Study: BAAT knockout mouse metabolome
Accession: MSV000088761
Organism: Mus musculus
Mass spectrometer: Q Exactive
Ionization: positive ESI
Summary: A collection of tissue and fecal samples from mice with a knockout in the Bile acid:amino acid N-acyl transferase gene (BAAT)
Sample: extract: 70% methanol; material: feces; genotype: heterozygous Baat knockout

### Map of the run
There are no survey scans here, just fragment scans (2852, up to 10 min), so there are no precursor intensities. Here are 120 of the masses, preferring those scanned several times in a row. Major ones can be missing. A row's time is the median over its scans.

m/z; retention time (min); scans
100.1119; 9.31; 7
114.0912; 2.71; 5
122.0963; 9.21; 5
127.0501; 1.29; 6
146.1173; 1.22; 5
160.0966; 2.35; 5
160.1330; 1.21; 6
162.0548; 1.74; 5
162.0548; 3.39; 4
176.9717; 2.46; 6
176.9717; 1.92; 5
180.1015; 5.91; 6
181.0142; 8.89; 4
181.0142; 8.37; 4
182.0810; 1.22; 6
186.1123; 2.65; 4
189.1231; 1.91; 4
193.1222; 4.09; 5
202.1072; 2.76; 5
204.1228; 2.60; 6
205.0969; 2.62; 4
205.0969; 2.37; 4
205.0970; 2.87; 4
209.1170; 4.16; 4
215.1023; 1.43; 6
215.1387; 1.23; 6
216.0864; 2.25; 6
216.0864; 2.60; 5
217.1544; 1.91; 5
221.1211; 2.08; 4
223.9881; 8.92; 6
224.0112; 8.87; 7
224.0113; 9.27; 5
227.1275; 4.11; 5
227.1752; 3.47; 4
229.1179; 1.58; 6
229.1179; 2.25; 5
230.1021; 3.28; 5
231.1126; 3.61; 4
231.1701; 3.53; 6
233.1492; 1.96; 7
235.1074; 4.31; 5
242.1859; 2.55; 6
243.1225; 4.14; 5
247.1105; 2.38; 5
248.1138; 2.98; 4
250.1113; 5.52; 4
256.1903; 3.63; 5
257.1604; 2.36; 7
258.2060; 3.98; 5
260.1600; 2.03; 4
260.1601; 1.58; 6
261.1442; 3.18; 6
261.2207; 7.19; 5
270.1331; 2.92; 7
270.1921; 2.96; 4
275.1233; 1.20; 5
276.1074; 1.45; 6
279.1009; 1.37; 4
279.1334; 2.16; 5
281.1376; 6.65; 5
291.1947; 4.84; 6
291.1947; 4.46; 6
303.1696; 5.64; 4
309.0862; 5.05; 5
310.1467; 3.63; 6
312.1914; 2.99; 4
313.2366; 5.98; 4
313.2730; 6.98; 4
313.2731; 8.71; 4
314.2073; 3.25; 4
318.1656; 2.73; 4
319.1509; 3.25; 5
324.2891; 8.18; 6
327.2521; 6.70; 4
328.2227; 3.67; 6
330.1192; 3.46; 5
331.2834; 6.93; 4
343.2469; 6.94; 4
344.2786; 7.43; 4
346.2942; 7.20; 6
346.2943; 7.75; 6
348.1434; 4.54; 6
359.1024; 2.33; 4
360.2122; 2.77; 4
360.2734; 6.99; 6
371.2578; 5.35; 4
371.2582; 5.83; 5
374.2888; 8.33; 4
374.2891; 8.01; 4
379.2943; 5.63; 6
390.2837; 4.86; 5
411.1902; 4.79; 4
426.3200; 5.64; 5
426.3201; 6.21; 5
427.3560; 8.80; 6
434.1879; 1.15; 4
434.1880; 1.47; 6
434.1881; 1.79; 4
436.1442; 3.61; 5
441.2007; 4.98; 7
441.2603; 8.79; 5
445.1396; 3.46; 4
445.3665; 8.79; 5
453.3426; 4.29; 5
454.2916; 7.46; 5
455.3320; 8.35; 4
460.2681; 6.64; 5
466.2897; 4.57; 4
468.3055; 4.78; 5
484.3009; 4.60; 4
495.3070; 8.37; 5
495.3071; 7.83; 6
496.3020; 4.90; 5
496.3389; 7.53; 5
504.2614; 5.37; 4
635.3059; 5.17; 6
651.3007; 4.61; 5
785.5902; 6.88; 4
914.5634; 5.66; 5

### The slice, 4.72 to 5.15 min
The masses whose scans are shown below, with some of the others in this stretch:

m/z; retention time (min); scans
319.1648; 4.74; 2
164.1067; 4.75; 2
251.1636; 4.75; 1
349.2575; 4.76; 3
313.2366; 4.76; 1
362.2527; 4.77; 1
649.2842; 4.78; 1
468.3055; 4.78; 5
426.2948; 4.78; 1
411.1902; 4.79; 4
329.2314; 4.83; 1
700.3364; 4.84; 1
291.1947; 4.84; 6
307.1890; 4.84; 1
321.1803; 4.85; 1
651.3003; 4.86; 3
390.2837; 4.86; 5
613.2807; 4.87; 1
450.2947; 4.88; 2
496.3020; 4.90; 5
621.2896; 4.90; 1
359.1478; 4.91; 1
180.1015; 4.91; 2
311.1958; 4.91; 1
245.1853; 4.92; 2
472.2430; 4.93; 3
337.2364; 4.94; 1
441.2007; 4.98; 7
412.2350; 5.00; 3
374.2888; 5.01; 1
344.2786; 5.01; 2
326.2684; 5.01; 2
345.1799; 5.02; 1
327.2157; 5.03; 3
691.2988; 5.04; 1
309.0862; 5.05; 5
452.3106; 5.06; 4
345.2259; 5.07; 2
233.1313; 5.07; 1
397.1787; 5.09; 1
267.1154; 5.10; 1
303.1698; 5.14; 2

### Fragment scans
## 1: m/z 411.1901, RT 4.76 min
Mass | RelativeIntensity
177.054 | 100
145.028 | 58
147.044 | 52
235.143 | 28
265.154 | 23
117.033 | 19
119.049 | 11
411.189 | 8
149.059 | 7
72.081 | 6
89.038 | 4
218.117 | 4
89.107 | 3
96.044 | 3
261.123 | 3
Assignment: [M+H]+ of C23H26N2O5, probably COc1cc(C=CC(=O)NCCCCNC(=O)C=Cc2ccc(O)cc2)ccc1O. Estimated probability 0.73. Likely class: Cinnamic acids and derivatives.
Assigned peaks: m/z 72.081 C4H10N+; m/z 89.038 C7H5+; m/z 117.033 C8H5O+; m/z 119.049 C8H7O+; m/z 145.028 C9H5O2+; m/z 147.044 C9H7O2+ coumaroyl acylium; m/z 149.059 C9H9O2+; m/z 177.054 C10H9O3+ feruloyl acylium; m/z 218.117 C13H16NO2+; m/z 235.143 C13H19N2O2+; m/z 265.154 C14H21N2O3+; m/z 411.189 C23H27N2O5+ precursor
Chance of each structure for C23H26N2O5 [M+H]+: COc1cc(C=CC(=O)NCCCCNC(=O)C=Cc2ccc(O)cc2)ccc1O (0.73); Coumaroyl feruloylputrescine, COc1cc(C=CC(=O)N(CCCCN)C(=O)C=Cc2ccc(O)cc2)ccc1O (0.04); something else (0.23)

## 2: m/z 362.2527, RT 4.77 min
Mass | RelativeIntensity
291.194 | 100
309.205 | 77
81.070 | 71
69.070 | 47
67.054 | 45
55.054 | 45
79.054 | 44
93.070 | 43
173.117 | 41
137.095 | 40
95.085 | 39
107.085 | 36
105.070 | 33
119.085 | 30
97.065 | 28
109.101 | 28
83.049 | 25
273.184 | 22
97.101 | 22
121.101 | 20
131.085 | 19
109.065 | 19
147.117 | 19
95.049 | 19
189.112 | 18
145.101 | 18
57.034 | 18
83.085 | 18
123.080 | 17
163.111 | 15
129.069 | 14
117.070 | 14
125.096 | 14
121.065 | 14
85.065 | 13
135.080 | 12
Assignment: Ion C18H36NO6+, likely [M+NH4]+ of C18H32O6; structure open. Estimated probability 0.98.
Assigned peaks: m/z 55.054 C4H7+; m/z 57.034 C3H5O+; m/z 67.054 C5H7+; m/z 69.070 C5H9+; m/z 79.054 C6H7+; m/z 81.070 C6H9+; m/z 83.049 C5H7O+; m/z 83.085 C6H11+; m/z 85.065 C5H9O+; m/z 93.070 C7H9+; m/z 95.049 C6H7O+; m/z 95.085 C7H11+; m/z 97.065 C6H9O+; m/z 97.101 C7H13+; m/z 105.070 C8H9+; m/z 107.085 C8H11+; m/z 109.065 C7H9O+; m/z 109.101 C8H13+; m/z 117.070 C9H9+; m/z 119.085 C9H11+; m/z 121.065 C8H9O+; m/z 121.101 C9H13+; m/z 123.080 C8H11O+; m/z 125.096 C8H13O+; m/z 129.069 C10H9+; m/z 131.085 C10H11+; m/z 135.080 C9H11O+; m/z 137.095 C9H13O+; m/z 145.101 C11H13+; m/z 147.117 C11H15+; m/z 163.111 C11H15O+; m/z 173.117 C9H17O3+; m/z 189.112 C9H17O4+; m/z 273.184 C18H25O2+; m/z 291.194 C18H27O3+; m/z 309.205 C18H29O4+ (2 H2O + NH3 lost)
Chance of each structure for C18H32O6 [M+NH4]+: delta14-10-PhytoF, CCC(O)C=CC1OC(C(O)CCCCCCCC(=O)O)CC1O (0.12); delta14-9-PhytoF, CCC(O)C=CC(O)C1CC(O)C(CCCCCCCC(=O)O)O1 (0.06); FA 18:2+4O, CCC(O)C1CC(O)C(C=CC(O)CCCCCCCC(=O)O)O1 (0.06); delta10-13-PhytoF, CCC1OC(C(O)C=CC(O)CCCCCCCC(=O)O)CC1O (0.05); something else (0.71)

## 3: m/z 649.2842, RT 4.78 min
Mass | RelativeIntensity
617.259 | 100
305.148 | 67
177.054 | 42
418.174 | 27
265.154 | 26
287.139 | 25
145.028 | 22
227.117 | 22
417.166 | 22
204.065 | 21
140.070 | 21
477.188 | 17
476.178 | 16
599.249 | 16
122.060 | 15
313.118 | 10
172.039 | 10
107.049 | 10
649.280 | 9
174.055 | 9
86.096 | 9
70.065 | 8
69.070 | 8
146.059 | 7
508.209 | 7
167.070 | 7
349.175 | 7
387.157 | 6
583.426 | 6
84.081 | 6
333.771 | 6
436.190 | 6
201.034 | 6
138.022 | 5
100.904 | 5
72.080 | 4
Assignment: Ion C34H41N4O9+, likely [M+H]+ of C34H40N4O9; structure open. Estimated probability 0.70.
Assigned peaks: m/z 69.070 C5H9+; m/z 70.065 C4H8N+; m/z 72.080 C4H10N+; m/z 84.081 C5H10N+; m/z 86.096 C5H12N+; m/z 107.049 C7H7O+; m/z 122.060 C7H8NO+; m/z 140.070 C7H10NO2+; m/z 145.028 C9H5O2+; m/z 146.059 C9H8NO+; m/z 167.070 C9H11O3+; m/z 172.039 C10H6NO2+; m/z 174.055 C10H8NO2+; m/z 177.054 C10H9O3+; m/z 204.065 C11H10NO3+; m/z 227.117 C14H15N2O+; m/z 265.154 C14H21N2O3+; m/z 287.139 C16H19N2O3+; m/z 313.118 C17H17N2O4+; m/z 349.175 C18H25N2O5+; m/z 387.157 C25H23O4+; m/z 417.166 C21H25N2O7+; m/z 418.174 C24H24N3O4+; m/z 436.190 C29H26NO3+; m/z 476.178 C23H28N2O9+•; m/z 508.209 C32H30NO5+; m/z 599.249 C33H35N4O7+; m/z 617.259 C33H37N4O8+ (CH4O lost); m/z 649.280 C34H41N4O9+ precursor

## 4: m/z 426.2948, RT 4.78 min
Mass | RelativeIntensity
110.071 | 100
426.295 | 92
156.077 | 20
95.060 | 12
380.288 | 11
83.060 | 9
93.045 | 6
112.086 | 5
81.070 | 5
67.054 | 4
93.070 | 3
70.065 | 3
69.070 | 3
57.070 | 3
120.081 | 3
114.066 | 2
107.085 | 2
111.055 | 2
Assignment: Best formula C22H39N3O5 as [M+H]+; not identified further.
Assigned peaks: m/z 81.070 C6H9+; m/z 83.060 C4H7N2+; m/z 93.045 C5H5N2+; m/z 95.060 C5H7N2+; m/z 110.071 C5H8N3+; m/z 112.086 C5H10N3+; m/z 156.077 C6H10N3O2+; m/z 426.295 C22H40N3O5+ precursor

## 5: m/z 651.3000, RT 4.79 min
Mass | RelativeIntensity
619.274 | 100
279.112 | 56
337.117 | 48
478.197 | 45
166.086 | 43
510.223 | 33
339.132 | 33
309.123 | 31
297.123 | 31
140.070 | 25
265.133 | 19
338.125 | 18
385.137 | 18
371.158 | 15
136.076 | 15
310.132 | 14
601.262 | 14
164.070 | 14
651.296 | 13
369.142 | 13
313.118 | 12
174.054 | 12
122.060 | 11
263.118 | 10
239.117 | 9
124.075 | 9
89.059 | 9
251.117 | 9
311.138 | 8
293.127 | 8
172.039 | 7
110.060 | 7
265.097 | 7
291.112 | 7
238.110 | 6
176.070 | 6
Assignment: Ion C34H43N4O9+, likely [M+H]+ of C34H42N4O9; structure open. Estimated probability 0.81.
Assigned peaks: m/z 110.060 C6H8NO+; m/z 122.060 C7H8NO+; m/z 124.075 C7H10NO+; m/z 136.076 C8H10NO+; m/z 140.070 C7H10NO2+; m/z 164.070 C9H10NO2+; m/z 166.086 C9H12NO2+; m/z 172.039 C10H6NO2+; m/z 174.054 C10H8NO2+; m/z 176.070 C10H10NO2+; m/z 239.117 C15H15N2O+; m/z 251.117 C16H15N2O+; m/z 263.118 C17H15N2O+; m/z 265.097 C16H13N2O2+; m/z 265.133 C17H17N2O+; m/z 279.112 C17H15N2O2+; m/z 291.112 C18H15N2O2+; m/z 293.127 C18H17N2O2+; m/z 297.123 C17H17N2O3+; m/z 309.123 C18H17N2O3+; m/z 310.132 C18H18N2O3+•; m/z 311.138 C18H19N2O3+; m/z 313.118 C17H17N2O4+; m/z 337.117 C19H17N2O4+; m/z 338.125 C19H18N2O4+•; m/z 339.132 C19H19N2O4+; m/z 369.142 C17H23NO8+•; m/z 371.158 C20H23N2O5+; m/z 385.137 C17H23NO9+•; m/z 478.197 C26H28N3O6+; m/z 510.223 C27H32N3O7+; m/z 619.274 C33H39N4O8+ (CH4O lost); m/z 651.296 C34H43N4O9+ precursor
Chance of each structure for C34H42N4O9 [M+H]+: COC(=O)C1C(=O)c2c([nH]c(CC3NC(=O)C(C)=C3CCO)c2C)C1c1[nH]c(CC2NC(=O)C(CCO)=C2C)c(C)c1CCC(=O)O (in silico) (0.06); COC(=O)C1C(=O)c2c([nH]c(Cc3[nH]c(C=O)c(C)c3CCO)c2C)C1c1[nH]c(CC2NC(=O)C(CO)C2C)c(C)c1CCC(=O)O (in silico) (0.04); something else (0.90)

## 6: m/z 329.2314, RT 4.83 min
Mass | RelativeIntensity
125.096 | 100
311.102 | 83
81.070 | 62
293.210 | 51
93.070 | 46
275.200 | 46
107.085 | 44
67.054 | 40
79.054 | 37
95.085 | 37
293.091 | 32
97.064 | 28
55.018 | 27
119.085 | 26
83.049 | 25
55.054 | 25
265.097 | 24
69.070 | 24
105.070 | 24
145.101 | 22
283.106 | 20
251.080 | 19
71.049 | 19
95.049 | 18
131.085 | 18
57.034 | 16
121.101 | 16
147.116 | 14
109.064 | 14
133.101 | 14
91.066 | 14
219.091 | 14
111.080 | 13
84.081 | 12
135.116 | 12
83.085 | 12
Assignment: Mass differences fit 2 H2O to 293.210, 3 H2O to 275.200. Low-mass fragments fit 145.101 C11H13+, 135.116 C10H15+, 125.096 C8H13O+, 121.101 C9H13+, 119.085 C9H11+, 111.080 C7H11O+, 109.064 C7H9O+, 107.085 C8H11+, 105.070 C8H9+, 97.064 C6H9O+, 95.085 C7H11+, 95.049 C6H7O+, 93.070 C7H9+, 84.081 C5H10N+, 83.085 C6H11+, 83.049 C5H7O+, 81.070 C6H9+, 79.054 C6H7+, 71.049 C4H7O+, 69.070 C5H9+, 67.054 C5H7+, 57.034 C3H5O+, 55.054 C4H7+, 55.018 C3H3O+.

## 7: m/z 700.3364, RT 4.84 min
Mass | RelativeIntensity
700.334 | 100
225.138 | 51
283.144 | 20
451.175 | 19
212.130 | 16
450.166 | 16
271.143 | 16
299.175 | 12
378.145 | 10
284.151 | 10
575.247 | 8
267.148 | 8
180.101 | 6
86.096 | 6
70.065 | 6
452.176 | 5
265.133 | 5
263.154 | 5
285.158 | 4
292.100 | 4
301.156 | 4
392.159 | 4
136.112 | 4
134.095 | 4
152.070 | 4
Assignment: Low-mass fragments fit 152.070 C8H10NO2+, 136.112 C9H14N+, 86.096 C5H12N+, 70.065 C4H8N+.

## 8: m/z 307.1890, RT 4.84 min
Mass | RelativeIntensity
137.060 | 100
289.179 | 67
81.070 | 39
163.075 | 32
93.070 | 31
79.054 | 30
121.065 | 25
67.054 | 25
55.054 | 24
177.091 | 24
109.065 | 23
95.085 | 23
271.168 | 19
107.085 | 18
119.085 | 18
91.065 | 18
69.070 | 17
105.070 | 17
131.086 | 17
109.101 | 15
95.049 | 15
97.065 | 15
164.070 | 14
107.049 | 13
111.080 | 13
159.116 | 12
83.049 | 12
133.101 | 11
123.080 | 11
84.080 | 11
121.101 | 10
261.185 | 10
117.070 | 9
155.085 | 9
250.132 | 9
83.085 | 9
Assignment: Mass differences fit H2O to 289.179, 2 H2O to 271.168. Low-mass fragments fit 159.116 C12H15+, 133.101 C10H13+, 131.086 C10H11+, 123.080 C8H11O+, 121.101 C9H13+, 121.065 C8H9O+, 119.085 C9H11+, 117.070 C9H9+, 111.080 C7H11O+, 109.101 C8H13+, 109.065 C7H9O+, 107.085 C8H11+, 107.049 C7H7O+, 105.070 C8H9+, 97.065 C6H9O+, 95.085 C7H11+, 95.049 C6H7O+, 93.070 C7H9+, 84.080 C5H10N+, 83.085 C6H11+, 83.049 C5H7O+, 81.070 C6H9+, 79.054 C6H7+, 69.070 C5H9+, 67.054 C5H7+, 55.054 C4H7+.

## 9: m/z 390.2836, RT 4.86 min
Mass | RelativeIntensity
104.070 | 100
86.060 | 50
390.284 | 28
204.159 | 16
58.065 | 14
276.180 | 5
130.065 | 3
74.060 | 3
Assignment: Tentative composition C20H40NO6+. This scan alone may not settle the call. Estimated probability 0.68.
Assigned peaks: m/z 58.065 C3H8N+; m/z 86.060 C4H8NO+; m/z 104.070 C4H10NO2+; m/z 204.159 C10H22NO3+; m/z 276.180 C13H26NO5+; m/z 390.284 C20H40NO6+ precursor

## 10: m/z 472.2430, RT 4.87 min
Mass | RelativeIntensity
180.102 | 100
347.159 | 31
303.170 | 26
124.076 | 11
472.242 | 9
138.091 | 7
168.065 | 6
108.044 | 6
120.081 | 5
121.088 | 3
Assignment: Tentative composition C25H34N3O6+. Another ion of the same compound would help confirm this. Estimated probability 0.69.
Assigned peaks: m/z 108.044 C6H6NO+; m/z 120.081 C8H10N+; m/z 124.076 C7H10NO+; m/z 138.091 C8H12NO+; m/z 168.065 C8H10NO3+; m/z 180.102 C10H14NO2+; m/z 303.170 C17H23N2O3+; m/z 347.159 C18H23N2O5+; m/z 472.242 C25H34N3O6+ precursor

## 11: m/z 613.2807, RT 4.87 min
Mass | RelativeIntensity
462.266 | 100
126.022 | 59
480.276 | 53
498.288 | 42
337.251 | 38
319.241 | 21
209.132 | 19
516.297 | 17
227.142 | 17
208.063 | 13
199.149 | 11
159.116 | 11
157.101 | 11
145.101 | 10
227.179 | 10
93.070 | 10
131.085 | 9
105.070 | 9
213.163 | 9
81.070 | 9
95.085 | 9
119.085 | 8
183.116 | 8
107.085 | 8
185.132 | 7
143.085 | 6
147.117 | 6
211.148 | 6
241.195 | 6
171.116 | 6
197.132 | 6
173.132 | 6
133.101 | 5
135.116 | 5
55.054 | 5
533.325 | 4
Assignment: Composition C26H49N2O10S2+; not identified further. Estimated probability 0.97.
Assigned peaks: m/z 55.054 C4H7+; m/z 81.070 C6H9+; m/z 93.070 C7H9+; m/z 95.085 C7H11+; m/z 105.070 C8H9+; m/z 107.085 C8H11+; m/z 119.085 C9H11+; m/z 126.022 C2H8NO3S+; m/z 131.085 C10H11+; m/z 133.101 C10H13+; m/z 135.116 C10H15+; m/z 143.085 C11H11+; m/z 145.101 C11H13+; m/z 147.117 C11H15+; m/z 157.101 C12H13+; m/z 159.116 C12H15+; m/z 171.116 C13H15+; m/z 173.132 C13H17+; m/z 183.116 C14H15+; m/z 185.132 C14H17+; m/z 197.132 C15H17+; m/z 199.149 C15H19+; m/z 211.148 C16H19+; m/z 213.163 C16H21+; m/z 227.142 C16H19O+; m/z 227.179 C17H23+; m/z 241.195 C18H25+; m/z 516.297 C26H46NO7S+ (H3NO3S lost); m/z 533.325 C26H49N2O7S+ (SO3 lost)

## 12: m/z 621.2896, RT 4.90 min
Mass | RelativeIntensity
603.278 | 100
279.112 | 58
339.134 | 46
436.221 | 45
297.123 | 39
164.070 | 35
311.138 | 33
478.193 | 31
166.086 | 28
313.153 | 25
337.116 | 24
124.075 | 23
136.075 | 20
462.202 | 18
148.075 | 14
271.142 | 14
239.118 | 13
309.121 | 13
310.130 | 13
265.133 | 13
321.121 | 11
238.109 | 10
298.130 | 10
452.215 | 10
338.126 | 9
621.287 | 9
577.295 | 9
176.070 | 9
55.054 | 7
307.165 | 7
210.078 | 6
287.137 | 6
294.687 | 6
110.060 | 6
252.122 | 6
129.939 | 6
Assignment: Tentative composition C33H41N4O8+. Estimated probability 0.71.
Assigned peaks: m/z 55.054 C4H7+; m/z 110.060 C6H8NO+; m/z 124.075 C7H10NO+; m/z 136.075 C8H10NO+; m/z 148.075 C9H10NO+; m/z 164.070 C9H10NO2+; m/z 166.086 C9H12NO2+; m/z 176.070 C10H10NO2+; m/z 238.109 C15H14N2O+•; m/z 239.118 C15H15N2O+; m/z 252.122 C13H18NO4+; m/z 265.133 C17H17N2O+; m/z 271.142 C13H21NO5+•; m/z 279.112 C17H15N2O2+; m/z 297.123 C17H17N2O3+; m/z 298.130 C17H18N2O3+•; m/z 307.165 C16H23N2O4+; m/z 309.121 C15H19NO6+•; m/z 310.130 C18H18N2O3+•; m/z 311.138 C18H19N2O3+; m/z 313.153 C18H21N2O3+; m/z 321.121 C16H19NO6+•; m/z 337.116 C16H19NO7+•; m/z 339.134 C19H19N2O4+; m/z 436.221 C25H30N3O4+; m/z 462.202 C26H28N3O5+; m/z 603.278 C33H39N4O7+ (H2O lost); m/z 621.287 C33H41N4O8+ precursor

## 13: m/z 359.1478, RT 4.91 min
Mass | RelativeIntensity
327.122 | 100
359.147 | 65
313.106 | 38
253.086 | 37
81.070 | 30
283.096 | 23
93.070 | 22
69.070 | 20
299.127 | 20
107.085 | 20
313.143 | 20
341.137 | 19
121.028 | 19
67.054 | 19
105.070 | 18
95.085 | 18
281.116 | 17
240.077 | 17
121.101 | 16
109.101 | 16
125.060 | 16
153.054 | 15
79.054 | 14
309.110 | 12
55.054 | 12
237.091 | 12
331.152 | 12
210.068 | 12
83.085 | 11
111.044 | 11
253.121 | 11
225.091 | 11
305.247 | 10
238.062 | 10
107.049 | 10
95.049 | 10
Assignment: Ion C20H23O6+, likely [M+H]+ of C20H22O6; structure open. Estimated probability 0.84.
Assigned peaks: m/z 55.054 C4H7+; m/z 67.054 C5H7+; m/z 69.070 C5H9+; m/z 79.054 C6H7+; m/z 81.070 C6H9+; m/z 83.085 C6H11+; m/z 93.070 C7H9+; m/z 95.049 C6H7O+; m/z 95.085 C7H11+; m/z 105.070 C8H9+; m/z 107.049 C7H7O+; m/z 107.085 C8H11+; m/z 109.101 C8H13+; m/z 111.044 C6H7O2+; m/z 121.028 C7H5O2+; m/z 121.101 C9H13+; m/z 125.060 C7H9O2+; m/z 153.054 C8H9O3+; m/z 225.091 C15H13O2+; m/z 237.091 C16H13O2+; m/z 238.062 C15H10O3+•; m/z 240.077 C15H12O3+•; m/z 253.086 C16H13O3+; m/z 253.121 C17H17O2+; m/z 281.116 C18H17O3+ (C2H6O3 lost); m/z 283.096 C17H15O4+ (C3H8O2 lost); m/z 299.127 C18H19O4+ (C2H4O2 lost); m/z 313.106 C18H17O5+ (C2H6O lost); m/z 313.143 C19H21O4+ (CH2O2 lost); m/z 327.122 C19H19O5+ (CH4O lost); m/z 331.152 C19H23O5+ (CO lost); m/z 341.137 C20H21O5+ (H2O lost); m/z 359.147 C20H23O6+ precursor
Chance of each structure for C20H22O6 [M+H]+: COc1cc(-c2cc3cc(CCCO)cc(OC)c3o2)cc(OC)c1O (0.45); COC1=C(OC)C(=O)C(Cc2ccc(CCCC(=O)O)cc2)=C(C)C1=O (0.04); something else (0.51)

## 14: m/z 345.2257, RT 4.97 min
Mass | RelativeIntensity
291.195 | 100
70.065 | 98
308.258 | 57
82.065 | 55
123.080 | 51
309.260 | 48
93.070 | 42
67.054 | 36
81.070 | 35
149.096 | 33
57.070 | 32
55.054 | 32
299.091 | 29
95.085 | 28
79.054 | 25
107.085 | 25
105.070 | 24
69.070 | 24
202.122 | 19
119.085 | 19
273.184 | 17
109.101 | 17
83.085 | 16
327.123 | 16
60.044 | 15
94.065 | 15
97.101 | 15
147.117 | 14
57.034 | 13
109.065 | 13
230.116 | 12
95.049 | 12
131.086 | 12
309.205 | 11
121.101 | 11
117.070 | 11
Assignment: Mass differences fit 2 H2O to 309.205, 3 H2O to 291.195. Low-mass fragments fit 149.096 C10H13O+, 147.117 C11H15+, 131.086 C10H11+, 123.080 C8H11O+, 121.101 C9H13+, 119.085 C9H11+, 117.070 C9H9+, 109.101 C8H13+, 109.065 C7H9O+, 107.085 C8H11+, 105.070 C8H9+, 97.101 C7H13+, 95.085 C7H11+, 95.049 C6H7O+, 94.065 C6H8N+, 93.070 C7H9+, 83.085 C6H11+, 82.065 C5H8N+, 81.070 C6H9+, 79.054 C6H7+, 70.065 C4H8N+, 69.070 C5H9+, 67.054 C5H7+, 60.044 C2H6NO+, 57.070 C4H9+, 57.034 C3H5O+, 55.054 C4H7+.

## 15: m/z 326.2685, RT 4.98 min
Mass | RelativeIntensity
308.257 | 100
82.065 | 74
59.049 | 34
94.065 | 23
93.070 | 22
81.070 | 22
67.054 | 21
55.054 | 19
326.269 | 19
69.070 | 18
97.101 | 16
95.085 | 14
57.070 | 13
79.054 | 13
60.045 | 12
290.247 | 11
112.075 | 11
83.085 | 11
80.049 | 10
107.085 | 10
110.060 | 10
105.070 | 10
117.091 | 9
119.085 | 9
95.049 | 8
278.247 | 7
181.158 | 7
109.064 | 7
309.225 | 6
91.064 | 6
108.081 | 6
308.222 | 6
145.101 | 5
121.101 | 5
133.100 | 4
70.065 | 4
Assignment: Tentatively the lipid SPB 19:3;O3 (C19H35NO3, [M+H]+). Estimated probability 0.75.
Assigned peaks: m/z 55.054 C4H7+; m/z 57.070 C4H9+; m/z 59.049 C3H7O+; m/z 60.045 C2H6NO+; m/z 67.054 C5H7+; m/z 69.070 C5H9+; m/z 70.065 C4H8N+; m/z 79.054 C6H7+; m/z 80.049 C5H6N+; m/z 81.070 C6H9+; m/z 82.065 C5H8N+; m/z 83.085 C6H11+; m/z 93.070 C7H9+; m/z 94.065 C6H8N+; m/z 95.049 C6H7O+; m/z 95.085 C7H11+; m/z 97.101 C7H13+; m/z 105.070 C8H9+; m/z 107.085 C8H11+; m/z 108.081 C7H10N+; m/z 109.064 C7H9O+; m/z 110.060 C6H8NO+; m/z 112.075 C6H10NO+; m/z 117.091 C6H13O2+; m/z 119.085 C9H11+; m/z 121.101 C9H13+; m/z 133.100 C10H13+; m/z 145.101 C11H13+; m/z 181.158 C12H21O+; m/z 278.247 C18H32NO+ (CH4O2 lost); m/z 290.247 C19H32NO+ (2 H2O lost); m/z 308.257 C19H34NO2+ (H2O lost); m/z 326.269 C19H36NO3+ precursor

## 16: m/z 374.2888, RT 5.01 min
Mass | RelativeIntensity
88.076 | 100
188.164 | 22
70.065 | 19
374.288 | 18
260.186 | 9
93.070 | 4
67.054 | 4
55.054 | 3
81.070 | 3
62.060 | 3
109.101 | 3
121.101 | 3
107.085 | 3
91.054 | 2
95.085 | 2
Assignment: Ion C20H40NO5+, likely [M+H]+ of C20H39NO5; structure open. Estimated probability 0.83.
Assigned peaks: m/z 70.065 C4H8N+; m/z 88.076 C4H10NO+; m/z 188.164 C10H22NO2+; m/z 260.186 C13H26NO4+; m/z 374.288 C20H40NO5+ precursor

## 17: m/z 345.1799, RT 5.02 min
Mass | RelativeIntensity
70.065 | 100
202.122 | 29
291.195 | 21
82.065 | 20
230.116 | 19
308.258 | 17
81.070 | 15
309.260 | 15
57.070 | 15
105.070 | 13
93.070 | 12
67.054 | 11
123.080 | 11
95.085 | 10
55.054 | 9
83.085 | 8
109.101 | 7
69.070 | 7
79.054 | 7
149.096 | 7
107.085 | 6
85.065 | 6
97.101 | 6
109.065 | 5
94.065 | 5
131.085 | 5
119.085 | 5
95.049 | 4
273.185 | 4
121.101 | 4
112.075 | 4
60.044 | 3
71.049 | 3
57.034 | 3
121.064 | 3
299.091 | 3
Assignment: Ion C19H25N2O4+, likely [M+H]+ of C19H24N2O4; structure open. Estimated probability 0.90.
Assigned peaks: m/z 55.054 C4H7+; m/z 57.070 C4H9+; m/z 67.054 C5H7+; m/z 69.070 C5H9+; m/z 70.065 C4H8N+; m/z 79.054 C6H7+; m/z 81.070 C6H9+; m/z 82.065 C5H8N+; m/z 83.085 C6H11+; m/z 85.065 C5H9O+; m/z 93.070 C7H9+; m/z 94.065 C6H8N+; m/z 95.049 C6H7O+; m/z 95.085 C7H11+; m/z 97.101 C7H13+; m/z 105.070 C8H9+; m/z 107.085 C8H11+; m/z 109.065 C7H9O+; m/z 109.101 C8H13+; m/z 119.085 C9H11+; m/z 123.080 C8H11O+; m/z 131.085 C10H11+; m/z 149.096 C10H13O+; m/z 202.122 C13H16NO+; m/z 230.116 C14H16NO2+
Chance of each structure for C19H24N2O4 [M+H]+: O=C(O)C1CCCN1C(=O)C1CCCN1C(=O)CCc1ccccc1 (in silico) (0.15); something else (0.85)

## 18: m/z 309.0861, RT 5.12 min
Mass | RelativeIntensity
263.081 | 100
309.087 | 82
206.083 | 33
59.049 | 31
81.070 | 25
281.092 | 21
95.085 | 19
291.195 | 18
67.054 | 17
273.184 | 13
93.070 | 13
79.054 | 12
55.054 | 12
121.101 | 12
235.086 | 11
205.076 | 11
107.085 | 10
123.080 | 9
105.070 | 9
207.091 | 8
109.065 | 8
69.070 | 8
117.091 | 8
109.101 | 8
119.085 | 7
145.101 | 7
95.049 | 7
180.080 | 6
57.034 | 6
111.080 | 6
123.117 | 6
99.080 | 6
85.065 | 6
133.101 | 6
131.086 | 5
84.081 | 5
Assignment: [M+H]+ of C17H12N2O4, probably Flazin, O=C(O)c1cc2c([nH]c3ccccc32)c(-c2ccc(CO)o2)n1. Estimated probability 0.71.
Assigned peaks: m/z 57.034 C3H5O+; m/z 67.054 C5H7+; m/z 79.054 C6H7+; m/z 95.049 C6H7O+; m/z 180.080 C13H10N+; m/z 205.076 C14H9N2+; m/z 206.083 C14H10N2+•; m/z 207.091 C14H11N2+; m/z 235.086 C15H11N2O+ (C2H2O3 lost); m/z 263.081 C16H11N2O2+ (CH2O2 lost); m/z 281.092 C16H13N2O3+ (CO lost); m/z 309.087 C17H13N2O4+ precursor
Chance of each structure for C17H12N2O4 [M+H]+: Flazin, O=C(O)c1cc2c([nH]c3ccccc32)c(-c2ccc(CO)o2)n1 (0.71); something else (0.29)

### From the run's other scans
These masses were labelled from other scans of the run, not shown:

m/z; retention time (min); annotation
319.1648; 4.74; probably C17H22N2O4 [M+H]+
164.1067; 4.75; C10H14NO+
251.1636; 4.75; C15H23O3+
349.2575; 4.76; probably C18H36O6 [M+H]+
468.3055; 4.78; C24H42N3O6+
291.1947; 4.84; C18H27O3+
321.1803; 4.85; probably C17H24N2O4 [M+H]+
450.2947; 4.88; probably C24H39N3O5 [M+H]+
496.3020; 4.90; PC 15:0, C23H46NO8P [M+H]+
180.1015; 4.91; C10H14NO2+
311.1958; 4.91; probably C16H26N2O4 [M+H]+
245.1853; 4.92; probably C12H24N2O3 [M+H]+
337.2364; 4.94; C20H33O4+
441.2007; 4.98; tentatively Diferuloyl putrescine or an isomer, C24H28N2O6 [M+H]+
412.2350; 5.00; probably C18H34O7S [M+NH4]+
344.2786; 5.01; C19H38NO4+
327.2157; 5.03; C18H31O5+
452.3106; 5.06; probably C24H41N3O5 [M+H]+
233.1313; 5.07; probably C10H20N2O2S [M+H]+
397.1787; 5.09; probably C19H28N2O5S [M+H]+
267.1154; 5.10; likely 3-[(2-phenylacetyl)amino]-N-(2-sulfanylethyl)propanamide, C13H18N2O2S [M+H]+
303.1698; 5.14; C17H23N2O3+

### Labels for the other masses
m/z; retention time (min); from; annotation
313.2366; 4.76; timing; probably [M+H-2H2O]+ of the molecule that gives 349.2575 (C18H36O6)
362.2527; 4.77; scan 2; probably C18H32O6 [M+NH4]+
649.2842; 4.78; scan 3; probably C34H40N4O9 [M+H]+
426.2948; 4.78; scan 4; probably C22H39N3O5 [M+H]+
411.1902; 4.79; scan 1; likely COc1cc(C=CC(=O)NCCCCNC(=O)C=Cc2ccc(O)cc2)ccc1O, C23H26N2O5 [M+H]+
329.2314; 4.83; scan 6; unknown
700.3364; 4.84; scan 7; unknown
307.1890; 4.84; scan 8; unknown
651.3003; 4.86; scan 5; probably C34H42N4O9 [M+H]+
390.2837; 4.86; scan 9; tentatively C20H40NO6+
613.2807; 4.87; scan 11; C26H49N2O10S2+
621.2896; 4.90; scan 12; tentatively C33H41N4O8+
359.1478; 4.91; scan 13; probably C20H22O6 [M+H]+
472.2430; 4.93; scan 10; tentatively C25H34N3O6+
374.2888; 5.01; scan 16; probably C20H39NO5 [M+H]+
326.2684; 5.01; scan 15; tentatively SPB 19:3;O3, C19H35NO3 [M+H]+
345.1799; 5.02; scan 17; probably C19H24N2O4 [M+H]+
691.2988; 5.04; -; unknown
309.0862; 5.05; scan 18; likely Flazin, C17H12N2O4 [M+H]+
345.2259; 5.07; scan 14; unknown

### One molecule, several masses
- At 4.76 min, 2 masses probably come from one molecule, C18H36O6: 349.2575 [M+H]+ and 313.2366 [M+H-2H2O]+.